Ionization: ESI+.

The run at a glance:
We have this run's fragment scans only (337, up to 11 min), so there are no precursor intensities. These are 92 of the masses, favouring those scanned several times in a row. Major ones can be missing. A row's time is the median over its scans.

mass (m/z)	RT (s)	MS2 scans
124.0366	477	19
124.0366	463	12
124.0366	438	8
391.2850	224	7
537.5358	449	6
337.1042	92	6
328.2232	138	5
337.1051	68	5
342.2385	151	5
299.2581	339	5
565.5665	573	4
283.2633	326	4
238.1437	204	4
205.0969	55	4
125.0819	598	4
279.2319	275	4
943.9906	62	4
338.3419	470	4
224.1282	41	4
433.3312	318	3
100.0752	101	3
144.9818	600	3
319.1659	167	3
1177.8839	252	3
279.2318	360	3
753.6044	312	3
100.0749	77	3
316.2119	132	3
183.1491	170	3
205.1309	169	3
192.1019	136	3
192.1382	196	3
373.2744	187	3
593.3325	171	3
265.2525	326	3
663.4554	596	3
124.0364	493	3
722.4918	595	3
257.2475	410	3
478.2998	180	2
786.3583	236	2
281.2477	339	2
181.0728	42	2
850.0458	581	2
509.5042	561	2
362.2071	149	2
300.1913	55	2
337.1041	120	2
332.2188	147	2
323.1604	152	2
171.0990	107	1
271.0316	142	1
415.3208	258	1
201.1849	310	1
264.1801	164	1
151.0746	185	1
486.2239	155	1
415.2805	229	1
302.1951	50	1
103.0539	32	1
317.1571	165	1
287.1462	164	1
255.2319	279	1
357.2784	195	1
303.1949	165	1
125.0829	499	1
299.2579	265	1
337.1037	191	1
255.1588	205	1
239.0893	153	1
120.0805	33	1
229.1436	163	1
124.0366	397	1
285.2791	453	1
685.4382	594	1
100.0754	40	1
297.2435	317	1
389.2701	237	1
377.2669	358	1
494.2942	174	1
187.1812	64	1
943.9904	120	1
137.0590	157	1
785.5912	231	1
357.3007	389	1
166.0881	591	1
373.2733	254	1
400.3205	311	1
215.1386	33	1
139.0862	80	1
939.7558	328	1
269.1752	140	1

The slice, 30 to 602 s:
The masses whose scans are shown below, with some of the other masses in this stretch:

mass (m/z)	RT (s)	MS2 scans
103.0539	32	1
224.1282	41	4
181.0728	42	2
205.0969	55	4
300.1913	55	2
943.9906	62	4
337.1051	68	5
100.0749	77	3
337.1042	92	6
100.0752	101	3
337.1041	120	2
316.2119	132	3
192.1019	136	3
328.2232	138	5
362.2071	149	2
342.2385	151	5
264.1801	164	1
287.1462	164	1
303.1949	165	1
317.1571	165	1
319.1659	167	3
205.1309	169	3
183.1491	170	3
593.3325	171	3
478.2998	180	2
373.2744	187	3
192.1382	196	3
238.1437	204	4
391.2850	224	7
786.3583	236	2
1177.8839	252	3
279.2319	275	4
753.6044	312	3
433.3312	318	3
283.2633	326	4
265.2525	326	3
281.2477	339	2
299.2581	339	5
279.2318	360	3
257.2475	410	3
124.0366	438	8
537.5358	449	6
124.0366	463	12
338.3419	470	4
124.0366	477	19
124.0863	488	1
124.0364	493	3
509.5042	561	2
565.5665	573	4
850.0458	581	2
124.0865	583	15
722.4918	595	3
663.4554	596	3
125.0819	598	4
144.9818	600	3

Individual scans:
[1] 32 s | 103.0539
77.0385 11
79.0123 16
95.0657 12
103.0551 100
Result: Ion formula probably C8H7+.

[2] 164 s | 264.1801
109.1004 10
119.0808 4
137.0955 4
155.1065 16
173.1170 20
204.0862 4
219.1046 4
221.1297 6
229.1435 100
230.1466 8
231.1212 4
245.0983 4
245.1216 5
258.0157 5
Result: Mass differences fit H2O + NH3 to 229.1435, C3H9NO2 to 173.1170. Tentative formulas, best first: C12H26NO5+, score 0.32.

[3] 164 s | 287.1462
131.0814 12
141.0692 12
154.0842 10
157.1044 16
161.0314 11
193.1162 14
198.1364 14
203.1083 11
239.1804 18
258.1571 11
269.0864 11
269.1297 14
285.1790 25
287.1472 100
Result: Small ions: 141.0692 C11H9+.

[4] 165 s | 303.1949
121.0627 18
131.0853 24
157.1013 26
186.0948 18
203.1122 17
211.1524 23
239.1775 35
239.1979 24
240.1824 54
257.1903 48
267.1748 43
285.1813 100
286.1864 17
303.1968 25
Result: Ion formula C19H27O3+; adduct and structure open. Much of the strong signal is not assigned to this ion.

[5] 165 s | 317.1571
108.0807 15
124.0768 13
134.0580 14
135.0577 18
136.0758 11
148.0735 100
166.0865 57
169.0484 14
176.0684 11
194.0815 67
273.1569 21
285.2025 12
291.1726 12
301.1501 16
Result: Small ions: 108.0807 C7H10N+.

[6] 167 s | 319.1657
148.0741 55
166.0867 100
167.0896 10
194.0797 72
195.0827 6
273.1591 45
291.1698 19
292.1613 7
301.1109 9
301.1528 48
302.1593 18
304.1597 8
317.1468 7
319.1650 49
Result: Likely formula C17H22N2O4 ([M+H]+, ion C17H23N2O4+). A better scan would help confirm this.
Fragment ions: m/z 166.0867 C9H12NO2+ (C8H11NO2 lost); m/z 194.0797 C10H12NO3+ (C7H11NO lost); m/z 273.1591 C16H21N2O2+ (CH2O2 lost); m/z 291.1698 C16H23N2O3+ (CO lost); m/z 301.1528 C17H21N2O3+ (H2O lost); m/z 319.1650 precursor
Possible structures for C17H22N2O4 [M+H]+ (probability): CCc1c(Cc2[nH]c(C(=O)O)c(C)c2CC)[nH]c(C(=O)O)c1C 12%; other 88%

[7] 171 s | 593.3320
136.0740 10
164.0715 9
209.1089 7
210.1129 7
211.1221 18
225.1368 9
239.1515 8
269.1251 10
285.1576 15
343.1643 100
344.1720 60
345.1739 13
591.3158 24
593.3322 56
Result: Likely formula C33H44N4O6 ([M+H]+, ion C33H45N4O6+). A better scan would help confirm this.
Fragment ions: m/z 164.0715 C9H10NO2+; m/z 210.1129 C11H16NO3+; m/z 211.1221 C14H15N2+; m/z 225.1368 C15H17N2+; m/z 269.1251 C11H17N4O4+; m/z 343.1643 C19H23N2O4+; m/z 344.1720 C19H24N2O4+•; m/z 593.3322 precursor
Possible structures for C33H44N4O6 [M+H]+ (probability): CCC1=C(C)C(=O)NC1CC1=NC(=Cc2[nH]c(CC3NC(=O)C(CC)C3C)c(C)c2CCC(=O)O)C(CCC(=O)O)=C1C (in silico) 10%; CCC=C(C)C(Cc1[nH]c(C=C2N=C(CC3NC(=O)C(C)=C3CC)C(C)=C2CCC(=O)O)c(CCC(=O)O)c1C)NC=O 3%; other 87%

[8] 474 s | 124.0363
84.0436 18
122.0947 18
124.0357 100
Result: Ion formula probably C4H7NNaO2+. A better scan would help confirm this.
Fragment ions: m/z 84.0436 C4H6NO+ (HNaO lost); m/z 124.0357 precursor

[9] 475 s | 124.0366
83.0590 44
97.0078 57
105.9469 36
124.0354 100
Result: Ion formula probably C4H7NNaO2+. A better scan would help confirm this.

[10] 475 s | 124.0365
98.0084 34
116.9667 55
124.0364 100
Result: Ion formula probably C4H7NNaO2+. A better scan would help confirm this.

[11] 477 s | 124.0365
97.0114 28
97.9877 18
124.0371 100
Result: Ion formula probably C4H7NNaO2+. A better scan would help confirm this.

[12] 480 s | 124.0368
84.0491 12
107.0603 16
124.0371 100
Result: Ion formula probably C4H7NNaO2+. A better scan would help confirm this.

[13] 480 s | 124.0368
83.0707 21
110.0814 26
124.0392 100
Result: Ion formula probably C4H7NNaO2+. A better scan would help confirm this.

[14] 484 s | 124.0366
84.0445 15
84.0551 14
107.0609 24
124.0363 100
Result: Ion formula probably C4H7NNaO2+. A better scan would help confirm this.

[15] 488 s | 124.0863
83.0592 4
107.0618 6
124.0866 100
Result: Ion formula C6H10N3+; adduct and structure open. A better scan would help confirm this.

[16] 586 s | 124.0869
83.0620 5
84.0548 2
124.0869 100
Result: Ion formula C6H10N3+; adduct and structure open. A better scan would help confirm this.

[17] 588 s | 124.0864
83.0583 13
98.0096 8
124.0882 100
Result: Ion formula probably C6H10N3+. A better scan would help confirm this.

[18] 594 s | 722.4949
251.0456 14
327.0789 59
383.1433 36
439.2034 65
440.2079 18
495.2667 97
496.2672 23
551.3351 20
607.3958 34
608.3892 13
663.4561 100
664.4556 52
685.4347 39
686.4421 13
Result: Ion formula probably C44H69NO5P+.
Fragment ions: m/z 251.0456 C12H12O4P+; m/z 439.2034 C26H32O4P+; m/z 495.2667 C30H40O4P+; m/z 608.3892 C37H55NO4P+ (C7H14O lost); m/z 663.4561 C42H64O4P+ (C2H5NO lost); m/z 686.4421 C44H63O4P+•

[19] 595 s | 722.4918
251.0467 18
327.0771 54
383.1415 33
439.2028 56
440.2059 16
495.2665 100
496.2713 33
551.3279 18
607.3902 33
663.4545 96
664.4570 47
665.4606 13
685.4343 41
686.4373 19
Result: Ion formula probably C44H69NO5P+.
Fragment ions: m/z 251.0467 C12H12O4P+; m/z 327.0771 C18H16O4P+; m/z 439.2028 C26H32O4P+; m/z 495.2665 C30H40O4P+; m/z 551.3279 C34H48O4P+ (C10H21NO lost); m/z 607.3902 C38H56O4P+ (C6H13NO lost); m/z 663.4545 C42H64O4P+ (C2H5NO lost)

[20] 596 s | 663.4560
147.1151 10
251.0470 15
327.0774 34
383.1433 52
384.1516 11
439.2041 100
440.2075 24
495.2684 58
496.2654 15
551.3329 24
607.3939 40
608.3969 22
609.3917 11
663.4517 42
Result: Likely Tris(2,4-di-tert-butylphenyl)phosphate, CC(C)(C)c1ccc(OP(=O)(Oc2ccc(C(C)(C)C)cc2C(C)(C)C)Oc2ccc(C(C)(C)C)cc2C(C)(C)C)c(C(C)(C)C)c1 (C42H63O4P, [M+H]+).
Fragment ions: m/z 251.0470 C12H12O4P+; m/z 327.0774 C18H16O4P+; m/z 439.2041 C26H32O4P+; m/z 495.2684 C30H40O4P+ (C12H24 lost); m/z 607.3939 C38H56O4P+ (C4H8 lost); m/z 608.3969 C38H57O4P+•; m/z 663.4517 precursor
Possible structures for C42H63O4P [M+H]+ (probability): Tris(2,4-di-tert-butylphenyl)phosphate, CC(C)(C)c1ccc(OP(=O)(Oc2ccc(C(C)(C)C)cc2C(C)(C)C)Oc2ccc(C(C)(C)C)cc2C(C)(C)C)c(C(C)(C)C)c1 79%; other 21%

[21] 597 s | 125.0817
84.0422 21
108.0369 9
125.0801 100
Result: Ion formula probably C5H9N4+. A better scan would help confirm this.
Possible structures for C5H8N4 [M+H]+ (probability): 4,6-dimethyl-1,3,5-triazin-2-amine, Cc1nc(C)nc(N)n1 9%; 5,6-dimethyl-1,2,4-triazin-3-amine, Cc1nnc(N)nc1C 4%; other 87%

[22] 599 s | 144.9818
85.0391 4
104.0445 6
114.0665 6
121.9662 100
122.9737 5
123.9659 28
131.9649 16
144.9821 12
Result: Reads as inorganic or metal-containing ion.

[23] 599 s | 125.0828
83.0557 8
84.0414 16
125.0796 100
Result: Ion formula probably C5H9N4+. A better scan would help confirm this.

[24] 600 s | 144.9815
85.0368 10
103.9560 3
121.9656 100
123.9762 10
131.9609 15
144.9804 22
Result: Reads as inorganic or metal-containing ion.

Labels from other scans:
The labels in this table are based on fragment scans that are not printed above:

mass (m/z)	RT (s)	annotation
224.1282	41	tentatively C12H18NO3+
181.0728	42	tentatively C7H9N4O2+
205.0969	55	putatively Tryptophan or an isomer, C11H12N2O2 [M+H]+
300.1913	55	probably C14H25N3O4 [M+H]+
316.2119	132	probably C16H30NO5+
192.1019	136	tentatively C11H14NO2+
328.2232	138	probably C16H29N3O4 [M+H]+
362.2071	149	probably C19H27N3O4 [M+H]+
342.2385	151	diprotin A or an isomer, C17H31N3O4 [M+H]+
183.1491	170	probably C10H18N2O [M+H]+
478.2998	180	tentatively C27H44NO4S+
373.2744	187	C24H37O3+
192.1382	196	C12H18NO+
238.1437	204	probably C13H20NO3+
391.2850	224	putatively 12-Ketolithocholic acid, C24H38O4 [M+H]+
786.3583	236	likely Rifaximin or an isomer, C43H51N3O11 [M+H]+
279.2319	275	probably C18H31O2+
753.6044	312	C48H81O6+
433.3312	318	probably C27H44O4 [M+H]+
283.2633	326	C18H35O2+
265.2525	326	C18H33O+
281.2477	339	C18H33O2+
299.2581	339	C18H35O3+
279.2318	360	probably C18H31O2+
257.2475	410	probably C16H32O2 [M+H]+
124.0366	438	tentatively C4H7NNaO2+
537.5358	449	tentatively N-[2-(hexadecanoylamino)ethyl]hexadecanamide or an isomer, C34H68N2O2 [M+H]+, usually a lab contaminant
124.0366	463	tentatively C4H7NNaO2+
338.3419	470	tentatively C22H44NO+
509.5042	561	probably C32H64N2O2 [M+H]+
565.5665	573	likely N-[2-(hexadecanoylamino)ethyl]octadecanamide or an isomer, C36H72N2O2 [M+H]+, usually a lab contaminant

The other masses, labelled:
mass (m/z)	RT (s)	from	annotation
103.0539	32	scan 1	tentatively C8H7+
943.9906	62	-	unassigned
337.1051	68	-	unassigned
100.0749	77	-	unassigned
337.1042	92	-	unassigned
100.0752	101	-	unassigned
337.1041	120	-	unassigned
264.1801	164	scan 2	unassigned
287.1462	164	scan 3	unassigned
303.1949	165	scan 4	probably C19H27O3+ (the spectrum may be mixed)
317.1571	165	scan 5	unassigned
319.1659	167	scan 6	probably C17H22N2O4 [M+H]+
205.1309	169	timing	probably [M+Na]+ of the molecule that gives 183.1491 (C10H18N2O)
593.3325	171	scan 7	probably C33H44N4O6 [M+H]+
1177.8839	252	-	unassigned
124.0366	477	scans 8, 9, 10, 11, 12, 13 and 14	tentatively C4H7NNaO2+
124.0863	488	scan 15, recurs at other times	probably C6H10N3+ (perhaps background, or a peak's tail)
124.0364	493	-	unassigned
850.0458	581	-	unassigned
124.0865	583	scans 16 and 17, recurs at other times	probably C6H10N3+ (perhaps background, or a peak's tail)
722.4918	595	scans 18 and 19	tentatively C44H69NO5P+
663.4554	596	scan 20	likely Tris(2,4-di-tert-butylphenyl)phosphate, C42H63O4P [M+H]+, usually a lab contaminant
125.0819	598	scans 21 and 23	tentatively C5H9N4+
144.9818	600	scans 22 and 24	probably an inorganic or metal-containing ion

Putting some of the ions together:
- At 170 s, 2 masses probably come from one molecule, C10H18N2O: 183.1491 [M+H]+ and 205.1309 [M+Na]+.